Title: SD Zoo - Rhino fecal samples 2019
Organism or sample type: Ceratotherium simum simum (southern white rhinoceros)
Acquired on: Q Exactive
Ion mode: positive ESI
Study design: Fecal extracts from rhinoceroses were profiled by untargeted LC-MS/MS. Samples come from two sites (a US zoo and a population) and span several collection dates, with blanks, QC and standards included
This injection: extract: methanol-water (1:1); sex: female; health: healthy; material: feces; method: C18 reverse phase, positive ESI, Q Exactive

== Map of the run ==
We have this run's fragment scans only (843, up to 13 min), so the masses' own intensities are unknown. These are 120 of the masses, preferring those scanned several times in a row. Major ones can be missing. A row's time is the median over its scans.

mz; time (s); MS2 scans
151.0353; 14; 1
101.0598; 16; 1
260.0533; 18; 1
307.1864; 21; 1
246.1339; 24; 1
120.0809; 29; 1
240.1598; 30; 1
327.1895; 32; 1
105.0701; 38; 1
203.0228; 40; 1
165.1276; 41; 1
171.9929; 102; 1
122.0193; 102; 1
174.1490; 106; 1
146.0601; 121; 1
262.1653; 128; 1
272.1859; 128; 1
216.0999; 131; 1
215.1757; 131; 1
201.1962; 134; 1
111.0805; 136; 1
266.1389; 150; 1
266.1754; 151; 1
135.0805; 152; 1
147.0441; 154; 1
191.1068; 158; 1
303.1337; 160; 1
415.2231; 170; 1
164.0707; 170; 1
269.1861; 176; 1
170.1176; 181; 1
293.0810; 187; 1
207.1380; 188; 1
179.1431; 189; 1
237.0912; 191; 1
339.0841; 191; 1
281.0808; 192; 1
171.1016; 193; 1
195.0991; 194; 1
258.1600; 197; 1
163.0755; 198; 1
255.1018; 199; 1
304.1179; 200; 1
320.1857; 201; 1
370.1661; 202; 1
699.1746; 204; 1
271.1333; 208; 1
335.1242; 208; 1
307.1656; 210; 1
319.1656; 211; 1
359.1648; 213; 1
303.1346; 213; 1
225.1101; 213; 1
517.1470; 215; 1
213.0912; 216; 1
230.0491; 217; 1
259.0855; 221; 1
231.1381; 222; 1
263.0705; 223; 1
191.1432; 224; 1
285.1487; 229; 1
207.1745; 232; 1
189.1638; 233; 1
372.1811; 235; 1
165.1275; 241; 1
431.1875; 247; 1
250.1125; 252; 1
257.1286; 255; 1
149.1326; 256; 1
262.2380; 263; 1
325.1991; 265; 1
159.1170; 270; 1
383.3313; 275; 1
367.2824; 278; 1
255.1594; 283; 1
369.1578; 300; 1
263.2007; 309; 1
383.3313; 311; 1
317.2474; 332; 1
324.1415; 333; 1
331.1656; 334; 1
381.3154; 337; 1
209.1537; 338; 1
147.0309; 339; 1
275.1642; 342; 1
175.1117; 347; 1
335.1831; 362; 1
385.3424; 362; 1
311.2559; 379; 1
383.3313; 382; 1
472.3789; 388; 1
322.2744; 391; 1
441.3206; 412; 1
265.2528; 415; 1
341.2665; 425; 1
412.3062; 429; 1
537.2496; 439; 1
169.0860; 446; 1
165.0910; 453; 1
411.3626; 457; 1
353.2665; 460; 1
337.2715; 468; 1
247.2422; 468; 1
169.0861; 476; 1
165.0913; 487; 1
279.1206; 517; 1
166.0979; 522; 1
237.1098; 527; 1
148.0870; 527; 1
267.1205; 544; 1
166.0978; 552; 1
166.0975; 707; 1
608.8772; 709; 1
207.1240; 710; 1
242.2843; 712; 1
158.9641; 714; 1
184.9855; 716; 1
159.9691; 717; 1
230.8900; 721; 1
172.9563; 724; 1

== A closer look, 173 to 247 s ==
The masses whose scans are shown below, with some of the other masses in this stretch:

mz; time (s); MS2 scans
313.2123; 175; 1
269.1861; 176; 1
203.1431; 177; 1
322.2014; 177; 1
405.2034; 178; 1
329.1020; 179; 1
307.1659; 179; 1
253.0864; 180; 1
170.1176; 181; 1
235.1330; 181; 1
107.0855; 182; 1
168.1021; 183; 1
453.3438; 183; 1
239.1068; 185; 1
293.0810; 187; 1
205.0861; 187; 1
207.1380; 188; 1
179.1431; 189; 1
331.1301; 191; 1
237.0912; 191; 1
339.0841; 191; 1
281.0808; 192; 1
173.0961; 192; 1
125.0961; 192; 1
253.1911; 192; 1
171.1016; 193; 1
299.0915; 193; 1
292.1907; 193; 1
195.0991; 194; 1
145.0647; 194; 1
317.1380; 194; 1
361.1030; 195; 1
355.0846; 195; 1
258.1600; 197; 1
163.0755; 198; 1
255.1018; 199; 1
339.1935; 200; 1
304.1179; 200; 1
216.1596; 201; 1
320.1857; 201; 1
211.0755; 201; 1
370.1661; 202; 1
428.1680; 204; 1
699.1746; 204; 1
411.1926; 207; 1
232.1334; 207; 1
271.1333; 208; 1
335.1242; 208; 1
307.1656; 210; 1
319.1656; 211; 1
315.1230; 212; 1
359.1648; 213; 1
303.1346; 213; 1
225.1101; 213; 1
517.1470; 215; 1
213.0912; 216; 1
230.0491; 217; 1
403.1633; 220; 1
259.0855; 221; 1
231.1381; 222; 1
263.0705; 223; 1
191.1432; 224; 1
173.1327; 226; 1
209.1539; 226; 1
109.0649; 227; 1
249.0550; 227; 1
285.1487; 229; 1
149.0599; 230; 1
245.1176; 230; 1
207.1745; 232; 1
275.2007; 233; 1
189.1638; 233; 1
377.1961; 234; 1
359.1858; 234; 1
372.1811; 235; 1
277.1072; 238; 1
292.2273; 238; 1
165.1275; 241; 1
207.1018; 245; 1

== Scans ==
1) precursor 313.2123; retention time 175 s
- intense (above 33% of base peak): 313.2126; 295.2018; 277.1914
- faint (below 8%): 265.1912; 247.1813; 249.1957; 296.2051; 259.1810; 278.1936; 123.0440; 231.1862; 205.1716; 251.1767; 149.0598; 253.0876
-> C16H29N2O4+; most likely C16H28N2O4 as [M+H]+. No structure assigned.
Annotated peaks:
  m/z 247.1813 C15H23N2O+
  m/z 249.1957 C15H25N2O+ loss of CH2O2 + H2O
  m/z 259.1810 C16H23N2O+ loss of 3 H2O
  m/z 265.1912 C15H25N2O2+ loss of CH4O2
  m/z 277.1914 C16H25N2O2+ loss of 2 H2O
  m/z 295.2018 C16H27N2O3+ loss of H2O
  m/z 313.2126 C16H29N2O4+ (precursor)
Possible structures for C16H28N2O4 [M+H]+ (probability):
  0.18 CCCCCCCCc1cn2c(n1)C(O)C(O)C(O)C2CO
  0.08 3-[3,5,6-tris(3-hydroxypropyl)pyrazin-2-yl]propan-1-ol, OCCCc1nc(CCCO)c(CCCO)nc1CCCO
  0.04 3-[3,5,6-tris(3-hydroxypropyl)pyridazin-4-yl]propan-1-ol, OCCCc1nnc(CCCO)c(CCCO)c1CCCO
  0.70 none of these

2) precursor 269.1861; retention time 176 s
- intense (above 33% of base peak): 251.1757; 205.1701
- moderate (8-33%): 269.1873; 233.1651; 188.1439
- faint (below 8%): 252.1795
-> Composition C14H25N2O3+; not identified further.
Annotated peaks:
  m/z 188.1439 C13H18N+
  m/z 205.1701 C13H21N2+ loss of CH2O2 + H2O
  m/z 233.1651 C14H21N2O+ loss of 2 H2O
  m/z 251.1757 C14H23N2O2+ loss of H2O
  m/z 269.1873 C14H25N2O3+ (precursor)

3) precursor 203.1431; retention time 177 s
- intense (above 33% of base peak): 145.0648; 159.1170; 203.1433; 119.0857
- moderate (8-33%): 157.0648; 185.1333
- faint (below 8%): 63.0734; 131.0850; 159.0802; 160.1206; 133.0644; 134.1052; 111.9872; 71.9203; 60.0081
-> Composition C14H19O+; not identified further.
Annotated peaks:
  m/z 119.0857 C9H11+ loss of C5H8O
  m/z 131.0850 C10H11+ loss of C4H8O
  m/z 133.0644 C9H9O+ loss of C5H10
  m/z 145.0648 C10H9O+ loss of C4H10
  m/z 159.0802 C11H11O+ loss of C3H8
  m/z 159.1170 C12H15+ loss of C2H4O
  m/z 185.1333 C14H17+ loss of H2O
  m/z 203.1433 C14H19O+ (precursor)
Possible structures for C14H18O [M+H]+ (probability):
  0.10 1,1,4,4-tetramethyl-3H-naphthalen-2-one, CC1(C)CC(=O)C(C)(C)c2ccccc21
  0.07 1-[3-(2-methylbutan-2-yl)phenyl]prop-2-en-1-one, C=CC(=O)c1cccc(C(C)(C)CC)c1
  0.83 none of these

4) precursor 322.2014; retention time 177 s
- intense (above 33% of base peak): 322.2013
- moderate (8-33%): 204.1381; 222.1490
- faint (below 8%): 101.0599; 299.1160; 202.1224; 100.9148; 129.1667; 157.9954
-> Composition C18H28NO4+; not identified further.
Annotated peaks:
  m/z 101.0599 C5H9O2+
  m/z 202.1224 C13H16NO+ loss of C5H12O3
  m/z 204.1381 C13H18NO+ loss of C5H10O3
  m/z 222.1490 C13H20NO2+ loss of C5H8O2
  m/z 322.2013 C18H28NO4+ (precursor)

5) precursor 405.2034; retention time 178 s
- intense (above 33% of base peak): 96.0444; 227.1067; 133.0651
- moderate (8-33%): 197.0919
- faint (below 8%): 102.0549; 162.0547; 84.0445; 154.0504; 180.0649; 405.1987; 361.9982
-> Small ions: 102.0549 C4H8NO2+, 96.0444 C5H6NO+. Tentative formulas, best first: C21H29N2O6+, score 0.15. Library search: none.

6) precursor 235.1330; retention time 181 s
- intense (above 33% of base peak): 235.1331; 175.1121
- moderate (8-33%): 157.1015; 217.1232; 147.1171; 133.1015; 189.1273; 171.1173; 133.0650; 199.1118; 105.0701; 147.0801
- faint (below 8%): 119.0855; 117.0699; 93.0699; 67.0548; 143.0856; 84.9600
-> Composition C14H19O3+; not identified further.
Annotated peaks:
  m/z 67.0548 C5H7+ loss of C9H12O3
  m/z 93.0699 C7H9+ loss of C7H10O3
  m/z 105.0701 C8H9+ loss of C6H10O3
  m/z 117.0699 C9H9+ loss of C5H10O3
  m/z 119.0855 C9H11+ loss of C5H8O3
  m/z 133.0650 C9H9O+ loss of C5H10O2
  m/z 133.1015 C10H13+ loss of C4H6O3
  m/z 143.0856 C11H11+ loss of C3H8O3
  m/z 147.0801 C10H11O+ loss of C4H8O2
  m/z 147.1171 C11H15+ loss of C3H4O3
  m/z 157.1015 C12H13+ loss of C2H6O3
  m/z 171.1173 C13H15+ loss of CH2O2 + H2O
  m/z 175.1121 C12H15O+ loss of C2H4O2
  m/z 189.1273 C13H17O+ loss of CH2O2
  m/z 199.1118 C14H15O+ loss of 2 H2O
  m/z 217.1232 C14H17O2+ loss of H2O
  m/z 235.1331 C14H19O3+ (precursor)

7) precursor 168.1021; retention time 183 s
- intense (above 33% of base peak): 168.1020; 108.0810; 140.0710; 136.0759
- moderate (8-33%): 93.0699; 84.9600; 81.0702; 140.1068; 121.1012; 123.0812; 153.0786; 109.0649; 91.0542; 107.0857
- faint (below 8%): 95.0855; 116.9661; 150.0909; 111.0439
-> Composition C9H14NO2+; not identified further.
Annotated peaks:
  m/z 81.0702 C6H9+ loss of C3H5NO2
  m/z 91.0542 C7H7+ loss of C2H7NO2
  m/z 93.0699 C7H9+ loss of C2H5NO2
  m/z 95.0855 C7H11+ loss of C2H3NO2
  m/z 107.0857 C8H11+ loss of CH3NO2
  m/z 108.0810 C7H10N+ loss of C2H4O2
  m/z 109.0649 C7H9O+ loss of C2H5NO
  m/z 111.0439 C6H7O2+ loss of C3H7N
  m/z 123.0812 C8H11O+ loss of CH3NO
  m/z 136.0759 C8H10NO+ loss of CH4O
  m/z 140.0710 C7H10NO2+ loss of C2H4
  m/z 140.1068 C8H14NO+ loss of CO
  m/z 150.0909 C9H12NO+ loss of H2O
  m/z 153.0786 C8H11NO2+•
  m/z 168.1020 C9H14NO2+ (precursor)

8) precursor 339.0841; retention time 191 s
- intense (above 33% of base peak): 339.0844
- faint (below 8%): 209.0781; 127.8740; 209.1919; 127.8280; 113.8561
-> Best ion formula, uncertain: C17H16NaO6+. A better scan would help confirm this.

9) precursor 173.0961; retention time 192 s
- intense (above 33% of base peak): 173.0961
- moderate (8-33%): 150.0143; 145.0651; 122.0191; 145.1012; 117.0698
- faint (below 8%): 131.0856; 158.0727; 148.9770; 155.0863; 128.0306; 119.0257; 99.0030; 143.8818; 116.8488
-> Composition C12H13O+; not identified further.
Annotated peaks:
  m/z 117.0698 C9H9+ loss of C3H4O
  m/z 131.0856 C10H11+ loss of C2H2O
  m/z 145.0651 C10H9O+ loss of C2H4
  m/z 145.1012 C11H13+ loss of CO
  m/z 155.0863 C12H11+ loss of H2O
  m/z 158.0727 C11H10O+•
  m/z 173.0961 C12H13O+ (precursor)

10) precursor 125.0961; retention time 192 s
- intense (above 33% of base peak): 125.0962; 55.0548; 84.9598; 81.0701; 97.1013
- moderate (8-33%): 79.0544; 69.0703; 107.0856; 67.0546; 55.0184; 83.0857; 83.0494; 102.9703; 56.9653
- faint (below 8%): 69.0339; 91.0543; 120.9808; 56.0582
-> C8H13O+; most likely C8H12O as [M+H]+. No structure assigned.
Annotated peaks:
  m/z 55.0184 C3H3O+ loss of C5H10
  m/z 55.0548 C4H7+ loss of C4H6O
  m/z 67.0546 C5H7+ loss of C3H6O
  m/z 69.0339 C4H5O+ loss of C4H8
  m/z 69.0703 C5H9+ loss of C3H4O
  m/z 79.0544 C6H7+ loss of C2H6O
  m/z 81.0701 C6H9+ loss of C2H4O
  m/z 83.0494 C5H7O+ loss of C3H6
  m/z 83.0857 C6H11+ loss of C2H2O
  m/z 91.0543 C7H7+
  m/z 97.1013 C7H13+ loss of CO
  m/z 107.0856 C8H11+ loss of H2O
  m/z 125.0962 C8H13O+ (precursor)

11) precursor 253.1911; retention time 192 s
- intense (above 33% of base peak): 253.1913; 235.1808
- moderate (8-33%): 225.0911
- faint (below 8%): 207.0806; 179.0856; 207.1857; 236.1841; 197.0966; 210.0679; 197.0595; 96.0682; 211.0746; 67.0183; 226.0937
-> C14H25N2O2+; most likely C14H24N2O2 as [M+H]+. No structure assigned.
Annotated peaks:
  m/z 207.1857 C13H23N2+ loss of CH2O2
  m/z 235.1808 C14H23N2O+ loss of H2O
  m/z 253.1913 C14H25N2O2+ (precursor)
Possible structures for C14H24N2O2 [M+H]+ (probability):
  0.28 10-(1-methylimidazol-2-yl)decanoic acid, Cn1ccnc1CCCCCCCCCC(=O)O
  0.72 none of these

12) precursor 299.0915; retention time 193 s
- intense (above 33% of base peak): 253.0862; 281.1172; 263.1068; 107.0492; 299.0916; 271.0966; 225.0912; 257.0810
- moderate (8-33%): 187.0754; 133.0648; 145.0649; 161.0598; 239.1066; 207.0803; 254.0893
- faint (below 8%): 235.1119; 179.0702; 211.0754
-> Composition C17H15O5+; not identified further.
Annotated peaks:
  m/z 107.0492 C7H7O+ loss of C10H8O4
  m/z 133.0648 C9H9O+ loss of C8H6O4
  m/z 145.0649 C10H9O+ loss of C7H6O4
  m/z 161.0598 C10H9O2+ loss of C7H6O3
  m/z 179.0702 C10H11O3+ loss of C7H4O2
  m/z 187.0754 C12H11O2+ loss of C5H4O3
  m/z 207.0803 C15H11O+ loss of C2H4O4
  m/z 211.0754 C14H11O2+ loss of C3H4O3
  m/z 225.0912 C15H13O2+ loss of C2H2O3
  m/z 253.0862 C16H13O3+ loss of CH2O2
  m/z 257.0810 C15H13O4+ loss of C2H2O
  m/z 271.0966 C16H15O4+ loss of CO
  m/z 299.0916 C17H15O5+ (precursor)

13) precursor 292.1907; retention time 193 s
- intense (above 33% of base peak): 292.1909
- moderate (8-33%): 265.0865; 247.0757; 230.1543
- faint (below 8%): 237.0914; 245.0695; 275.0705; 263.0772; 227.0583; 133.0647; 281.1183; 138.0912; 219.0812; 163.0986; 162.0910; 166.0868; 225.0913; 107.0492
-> Small ions: 166.0868 C9H12NO2+, 163.0986 C8H11N4+, 138.0912 C8H12NO+, 107.0492 C7H7O+. No confident formula. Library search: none.

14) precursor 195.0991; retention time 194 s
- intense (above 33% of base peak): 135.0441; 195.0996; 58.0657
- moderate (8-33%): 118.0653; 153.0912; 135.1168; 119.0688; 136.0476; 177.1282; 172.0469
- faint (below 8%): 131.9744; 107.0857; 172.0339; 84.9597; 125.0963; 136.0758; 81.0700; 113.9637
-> Best ion formula, uncertain: C9H16NaO3+. The call may need more than this one scan.

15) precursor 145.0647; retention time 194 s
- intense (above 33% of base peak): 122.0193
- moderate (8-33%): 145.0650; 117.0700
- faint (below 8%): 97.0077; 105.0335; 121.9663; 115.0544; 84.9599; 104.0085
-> Composition C10H9O+; not identified further. May be an in-source fragment. Much of the strong signal is not assigned to this ion.

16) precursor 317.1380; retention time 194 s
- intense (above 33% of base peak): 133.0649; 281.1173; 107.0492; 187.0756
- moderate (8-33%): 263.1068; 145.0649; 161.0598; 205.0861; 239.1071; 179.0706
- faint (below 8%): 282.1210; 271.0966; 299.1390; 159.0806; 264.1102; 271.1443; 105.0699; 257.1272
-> C18H21O5+; most likely C18H20O5 as [M+H]+. No structure assigned.
Annotated peaks:
  m/z 105.0699 C8H9+
  m/z 107.0492 C7H7O+
  m/z 133.0649 C9H9O+ loss of C9H12O4
  m/z 145.0649 C10H9O+ loss of C8H12O4
  m/z 159.0806 C11H11O+ loss of C7H10O4
  m/z 161.0598 C10H9O2+ loss of C8H12O3
  m/z 179.0706 C10H11O3+ loss of C8H10O2
  m/z 187.0756 C12H11O2+ loss of C6H10O3
  m/z 205.0861 C12H13O3+ loss of C6H8O2
  m/z 239.1071 C16H15O2+ loss of C2H6O3
  m/z 263.1068 C18H15O2+ loss of 3 H2O
  m/z 271.0966 C16H15O4+ loss of C2H6O
  m/z 281.1173 C18H17O3+ loss of 2 H2O

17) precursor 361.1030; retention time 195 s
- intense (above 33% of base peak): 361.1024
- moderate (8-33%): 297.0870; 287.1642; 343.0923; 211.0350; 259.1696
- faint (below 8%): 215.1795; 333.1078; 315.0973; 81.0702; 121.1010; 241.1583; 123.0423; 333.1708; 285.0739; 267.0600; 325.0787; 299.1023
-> Comes out with scan 16, and the two masses fit one molecule, C18H20O5, as [M+H]+ there and [M+2Na-H]+ here. Going by this scan only: Neutral losses: H2O to 343.0923, CO to 333.1078, CH2O2 to 315.0973, CH2O2 + H2O to 297.0870. Small ions: 121.1010 C9H13+, 81.0702 C6H9+. No confident formula. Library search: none.

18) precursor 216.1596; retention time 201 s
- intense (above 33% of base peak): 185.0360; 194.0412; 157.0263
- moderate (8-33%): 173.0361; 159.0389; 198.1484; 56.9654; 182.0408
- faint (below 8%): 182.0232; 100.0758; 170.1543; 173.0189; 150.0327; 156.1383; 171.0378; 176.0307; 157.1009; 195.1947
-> Best ion formula, uncertain: C11H22NO3+. Much of the strong signal is not assigned to this ion.

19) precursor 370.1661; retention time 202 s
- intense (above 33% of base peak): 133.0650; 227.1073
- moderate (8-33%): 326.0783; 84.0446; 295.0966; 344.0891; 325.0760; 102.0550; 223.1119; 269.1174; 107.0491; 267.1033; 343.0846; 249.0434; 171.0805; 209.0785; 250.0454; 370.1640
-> Small ions: 107.0491 C7H7O+, 102.0550 C4H8NO2+, 84.0446 C4H6NO+. Tentative formulas, best first: C21H24NO5+, score 0.14. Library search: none.

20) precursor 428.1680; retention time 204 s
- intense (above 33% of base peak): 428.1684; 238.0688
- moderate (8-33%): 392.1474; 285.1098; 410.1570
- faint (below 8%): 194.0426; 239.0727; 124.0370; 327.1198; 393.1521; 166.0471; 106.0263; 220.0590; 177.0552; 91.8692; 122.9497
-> Neutral losses: H2O to 410.1570, 2 H2O to 392.1474. Tentative formulas, best first: C21H27NNaO7+, score 0.65; C16H31NO10P+, score 0.28. Top candidate: [M+Na]+ of C21H27NO7. If C21H27NNaO7+: fragments: 410.1570 C21H25NNaO6+, 327.1198 C17H20NaO5+, 285.1098 C15H18NaO4+, 238.0688 C9H13NNaO5+, 194.0426 C7H9NNaO4+, 124.0370 C4H7NNaO2+. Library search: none.

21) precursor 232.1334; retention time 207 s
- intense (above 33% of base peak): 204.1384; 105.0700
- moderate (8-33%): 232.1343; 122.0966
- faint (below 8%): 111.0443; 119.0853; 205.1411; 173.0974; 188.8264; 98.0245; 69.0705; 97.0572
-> Composition C14H18NO2+; not identified further.
Annotated peaks:
  m/z 69.0705 C5H9+ loss of C9H9NO2
  m/z 98.0245 C4H4NO2+ loss of C10H14
  m/z 105.0700 C8H9+ loss of C6H9NO2
  m/z 111.0443 C6H7O2+ loss of C8H11N
  m/z 119.0853 C9H11+ loss of C5H7NO2
  m/z 122.0966 C8H12N+ loss of C6H6O2
  m/z 204.1384 C13H18NO+ loss of CO
  m/z 232.1343 C14H18NO2+ (precursor)

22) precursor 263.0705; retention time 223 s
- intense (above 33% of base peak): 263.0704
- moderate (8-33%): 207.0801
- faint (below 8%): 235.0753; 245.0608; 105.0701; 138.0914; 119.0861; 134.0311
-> Composition C17H11O3+; not identified further.
Annotated peaks:
  m/z 207.0801 C15H11O+ loss of C2O2
  m/z 235.0753 C16H11O2+ loss of CO
  m/z 245.0608 C17H9O2+ loss of H2O
  m/z 263.0704 C17H11O3+ (precursor)

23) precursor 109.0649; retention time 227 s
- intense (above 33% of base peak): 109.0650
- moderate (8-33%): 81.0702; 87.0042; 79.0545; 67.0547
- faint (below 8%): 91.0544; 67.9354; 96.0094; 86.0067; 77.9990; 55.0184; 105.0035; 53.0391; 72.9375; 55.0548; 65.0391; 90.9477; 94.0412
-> Composition C7H9O+; not identified further.
Annotated peaks:
  m/z 53.0391 C4H5+ loss of C3H4O
  m/z 55.0184 C3H3O+ loss of C4H6
  m/z 55.0548 C4H7+ loss of C3H2O
  m/z 65.0391 C5H5+ loss of C2H4O
  m/z 67.0547 C5H7+ loss of C2H2O
  m/z 79.0545 C6H7+ loss of CH2O
  m/z 81.0702 C6H9+ loss of CO
  m/z 91.0544 C7H7+ loss of H2O
  m/z 109.0650 C7H9O+ (precursor)

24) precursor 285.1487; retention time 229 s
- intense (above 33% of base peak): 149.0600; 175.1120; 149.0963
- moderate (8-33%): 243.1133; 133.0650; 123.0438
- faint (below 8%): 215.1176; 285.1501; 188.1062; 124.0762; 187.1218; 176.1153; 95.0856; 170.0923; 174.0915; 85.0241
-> Composition C18H21O3+; not identified further.
Annotated peaks:
  m/z 123.0438 C7H7O2+ loss of C11H14O
  m/z 133.0650 C9H9O+ loss of C9H12O2
  m/z 149.0600 C9H9O2+ loss of C9H12O
  m/z 149.0963 C10H13O+ loss of C8H8O2
  m/z 175.1120 C12H15O+ loss of C6H6O2
  m/z 285.1501 C18H21O3+ (precursor)

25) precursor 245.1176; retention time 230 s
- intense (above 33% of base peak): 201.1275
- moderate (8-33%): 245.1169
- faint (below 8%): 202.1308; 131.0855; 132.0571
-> Composition C15H17O3+; not identified further.
Annotated peaks:
  m/z 131.0855 C10H11+ loss of C5H6O3
  m/z 201.1275 C14H17O+ loss of CO2
  m/z 245.1169 C15H17O3+ (precursor)

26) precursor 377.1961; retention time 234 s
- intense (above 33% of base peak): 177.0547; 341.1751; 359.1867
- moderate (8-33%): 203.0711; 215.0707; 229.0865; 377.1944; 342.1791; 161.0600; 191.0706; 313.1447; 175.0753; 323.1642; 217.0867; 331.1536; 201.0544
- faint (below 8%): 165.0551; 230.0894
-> C21H29O6+; most likely C21H28O6 as [M+H]+. No structure assigned.
Annotated peaks:
  m/z 161.0600 C10H9O2+
  m/z 165.0551 C9H9O3+
  m/z 175.0753 C11H11O2+
  m/z 177.0547 C10H9O3+
  m/z 191.0706 C11H11O3+ loss of C10H18O3
  m/z 201.0544 C12H9O3+ loss of C9H20O3
  m/z 203.0711 C12H11O3+ loss of C9H18O3
  m/z 215.0707 C13H11O3+ loss of C8H18O3
  m/z 217.0867 C13H13O3+ loss of C8H16O3
  m/z 229.0865 C14H13O3+ loss of C7H16O3
  m/z 313.1447 C19H21O4+
  m/z 323.1642 C21H23O3+ loss of 3 H2O
  m/z 331.1536 C19H23O5+ loss of C2H6O
  m/z 341.1751 C21H25O4+ loss of 2 H2O
  m/z 359.1867 C21H27O5+ loss of H2O
  m/z 377.1944 C21H29O6+ (precursor)

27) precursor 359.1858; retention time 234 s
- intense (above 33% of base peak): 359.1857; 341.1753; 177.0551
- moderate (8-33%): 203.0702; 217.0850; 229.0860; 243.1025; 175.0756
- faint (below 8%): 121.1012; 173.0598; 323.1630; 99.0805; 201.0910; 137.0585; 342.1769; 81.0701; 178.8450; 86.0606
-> Elutes with scan 26, and together they fit one molecule, C21H28O6, as [M+H]+ there and [M+H-H2O]+ here. That would make the ion C21H27O5+.
Annotated peaks:
  m/z 81.0701 C6H9+
  m/z 99.0805 C6H11O+
  m/z 121.1012 C9H13+
  m/z 173.0598 C11H9O2+ loss of C10H18O3
  m/z 175.0756 C11H11O2+ loss of C10H16O3
  m/z 177.0551 C10H9O3+ loss of C11H18O2
  m/z 201.0910 C13H13O2+ loss of C8H14O3
  m/z 203.0702 C12H11O3+ loss of C9H16O2
  m/z 229.0860 C14H13O3+ loss of C7H14O2
  m/z 243.1025 C15H15O3+ loss of C6H12O2
  m/z 341.1753 C21H25O4+ loss of H2O
  m/z 359.1857 C21H27O5+ (precursor)

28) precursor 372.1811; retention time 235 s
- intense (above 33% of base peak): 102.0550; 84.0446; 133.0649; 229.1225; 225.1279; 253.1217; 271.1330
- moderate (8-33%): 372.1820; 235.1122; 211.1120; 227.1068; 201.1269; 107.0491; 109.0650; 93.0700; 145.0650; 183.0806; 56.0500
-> Composition C21H26NO5+; not identified further.
Annotated peaks:
  m/z 56.0500 C3H6N+
  m/z 84.0446 C4H6NO+
  m/z 93.0700 C7H9+
  m/z 102.0550 C4H8NO2+
  m/z 107.0491 C7H7O+
  m/z 109.0650 C7H9O+
  m/z 133.0649 C9H9O+
  m/z 145.0650 C10H9O+
  m/z 183.0806 C13H11O+ loss of C8H15NO4
  m/z 201.1269 C14H17O+ loss of C7H9NO4
  m/z 211.1120 C15H15O+ loss of C6H11NO4
  m/z 225.1279 C16H17O+ loss of C5H9NO4
  m/z 227.1068 C15H15O2+ loss of C6H11NO3
  m/z 229.1225 C15H17O2+ loss of C6H9NO3
  m/z 235.1122 C17H15O+ loss of C4H11NO4
  m/z 253.1217 C17H17O2+ loss of C4H9NO3
  m/z 271.1330 C17H19O3+ loss of C4H7NO2
  m/z 372.1820 C21H26NO5+ (precursor)

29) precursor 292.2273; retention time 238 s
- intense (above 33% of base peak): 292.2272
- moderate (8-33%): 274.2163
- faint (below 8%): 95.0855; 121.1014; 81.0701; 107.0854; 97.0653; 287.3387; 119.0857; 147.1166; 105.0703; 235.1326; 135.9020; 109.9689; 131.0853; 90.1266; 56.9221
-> Composition C18H30NO2+; not identified further.
Annotated peaks:
  m/z 81.0701 C6H9+
  m/z 95.0855 C7H11+ loss of C11H19NO2
  m/z 97.0653 C6H9O+ loss of C12H21NO
  m/z 105.0703 C8H9+ loss of C10H21NO2
  m/z 107.0854 C8H11+ loss of C10H19NO2
  m/z 119.0857 C9H11+ loss of C9H19NO2
  m/z 121.1014 C9H13+ loss of C9H17NO2
  m/z 131.0853 C10H11+ loss of C8H19NO2
  m/z 147.1166 C11H15+ loss of C7H15NO2
  m/z 274.2163 C18H28NO+ loss of H2O
  m/z 292.2272 C18H30NO2+ (precursor)
Possible structures for C18H29NO2 [M+H]+ (probability):
  0.08 CC12CCC3C(CCC4NC(=O)CCC43C)C1CCC2O
  0.07 CN1C(=O)CCC2C3CCC4(C)C(O)CCC4C3CCC21
  0.07 CC12CCC3C(CCC4CNC(=O)CC43C)C1CCC2O
  0.06 CC12CCC3C(CCC4CC(=O)NCC43C)C1CCC2O
  0.72 none of these

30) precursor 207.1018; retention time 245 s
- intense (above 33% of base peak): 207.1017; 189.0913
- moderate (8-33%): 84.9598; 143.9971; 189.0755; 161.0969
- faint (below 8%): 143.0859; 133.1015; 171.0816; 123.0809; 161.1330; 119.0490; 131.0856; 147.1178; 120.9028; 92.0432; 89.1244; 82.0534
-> C12H15O3+; most likely C12H14O3 as [M+H]+. No structure assigned.
Annotated peaks:
  m/z 119.0490 C8H7O+ loss of C4H8O2
  m/z 123.0809 C8H11O+ loss of C4H4O2
  m/z 131.0856 C10H11+ loss of C2H4O3
  m/z 133.1015 C10H13+ loss of C2H2O3
  m/z 143.0859 C11H11+ loss of CH2O2 + H2O
  m/z 161.0969 C11H13O+ loss of CH2O2
  m/z 171.0816 C12H11O+ loss of 2 H2O
  m/z 189.0913 C12H13O2+ loss of H2O
  m/z 207.1017 C12H15O3+ (precursor)

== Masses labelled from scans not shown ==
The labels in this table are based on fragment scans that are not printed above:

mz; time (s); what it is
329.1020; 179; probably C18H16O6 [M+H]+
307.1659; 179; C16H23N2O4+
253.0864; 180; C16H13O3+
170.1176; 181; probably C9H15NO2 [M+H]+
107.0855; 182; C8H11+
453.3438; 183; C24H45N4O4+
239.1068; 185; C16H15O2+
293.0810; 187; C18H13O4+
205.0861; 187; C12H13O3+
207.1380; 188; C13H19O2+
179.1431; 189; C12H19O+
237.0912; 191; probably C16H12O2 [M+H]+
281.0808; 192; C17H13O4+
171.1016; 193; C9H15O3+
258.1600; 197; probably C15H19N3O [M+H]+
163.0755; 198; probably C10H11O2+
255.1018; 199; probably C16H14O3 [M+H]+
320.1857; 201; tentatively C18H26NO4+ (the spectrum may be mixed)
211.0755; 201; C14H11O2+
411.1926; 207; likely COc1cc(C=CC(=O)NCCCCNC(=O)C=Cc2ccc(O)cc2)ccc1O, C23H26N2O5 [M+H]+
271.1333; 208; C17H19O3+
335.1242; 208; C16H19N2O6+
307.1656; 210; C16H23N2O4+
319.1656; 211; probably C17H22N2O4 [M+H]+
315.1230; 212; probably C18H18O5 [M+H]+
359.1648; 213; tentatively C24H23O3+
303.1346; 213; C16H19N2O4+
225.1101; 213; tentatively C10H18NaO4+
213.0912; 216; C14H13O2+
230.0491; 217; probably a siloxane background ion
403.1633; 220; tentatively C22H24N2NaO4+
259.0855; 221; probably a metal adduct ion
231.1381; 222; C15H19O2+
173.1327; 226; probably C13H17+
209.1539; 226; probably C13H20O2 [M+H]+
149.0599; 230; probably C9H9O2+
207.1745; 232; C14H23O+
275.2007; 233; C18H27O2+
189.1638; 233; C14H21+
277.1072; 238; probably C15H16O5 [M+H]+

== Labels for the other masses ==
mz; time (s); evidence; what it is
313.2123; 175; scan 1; probably C16H28N2O4 [M+H]+
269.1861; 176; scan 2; C14H25N2O3+
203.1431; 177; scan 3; C14H19O+
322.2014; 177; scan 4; C18H28NO4+
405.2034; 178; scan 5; unknown
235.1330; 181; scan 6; C14H19O3+
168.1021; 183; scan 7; C9H14NO2+
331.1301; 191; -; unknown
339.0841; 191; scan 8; tentatively C17H16NaO6+
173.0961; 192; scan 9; C12H13O+
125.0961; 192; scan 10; probably C8H12O [M+H]+
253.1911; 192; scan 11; probably C14H24N2O2 [M+H]+
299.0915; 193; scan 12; C17H15O5+
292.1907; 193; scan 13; unknown
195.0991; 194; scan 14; tentatively C9H16NaO3+
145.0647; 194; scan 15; probably C10H9O+ (the spectrum may be mixed)
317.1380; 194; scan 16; probably C18H20O5 [M+H]+
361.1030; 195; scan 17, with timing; probably [M+2Na-H]+ of the molecule that gives 317.1380 (C18H20O5)
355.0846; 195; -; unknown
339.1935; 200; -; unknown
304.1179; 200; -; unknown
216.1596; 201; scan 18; tentatively C11H22NO3+ (the spectrum may be mixed)
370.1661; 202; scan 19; unknown
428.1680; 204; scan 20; unknown
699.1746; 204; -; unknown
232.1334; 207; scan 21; C14H18NO2+
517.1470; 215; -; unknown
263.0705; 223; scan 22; C17H11O3+
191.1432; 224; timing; probably [M+H-H2O]+ of the molecule that gives 209.1539 (C13H20O2)
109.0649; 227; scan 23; C7H9O+
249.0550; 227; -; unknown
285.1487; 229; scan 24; C18H21O3+
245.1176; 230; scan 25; C15H17O3+
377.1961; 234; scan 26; probably C21H28O6 [M+H]+
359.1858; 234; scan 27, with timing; probably [M+H-H2O]+ of the molecule that gives 377.1961 (C21H28O6)
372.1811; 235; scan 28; C21H26NO5+
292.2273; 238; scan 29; C18H30NO2+
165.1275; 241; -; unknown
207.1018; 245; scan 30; probably C12H14O3 [M+H]+

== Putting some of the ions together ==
- At 194 s, 2 masses probably come from one molecule, C18H20O5: 317.1380 [M+H]+ and 361.1030 [M+2Na-H]+.
- At 226 s, 2 masses probably come from one molecule, C13H20O2: 209.1539 [M+H]+ and 191.1432 [M+H-H2O]+.
- At 234 s, 2 masses probably come from one molecule, C21H28O6: 377.1961 [M+H]+ and 359.1858 [M+H-H2O]+.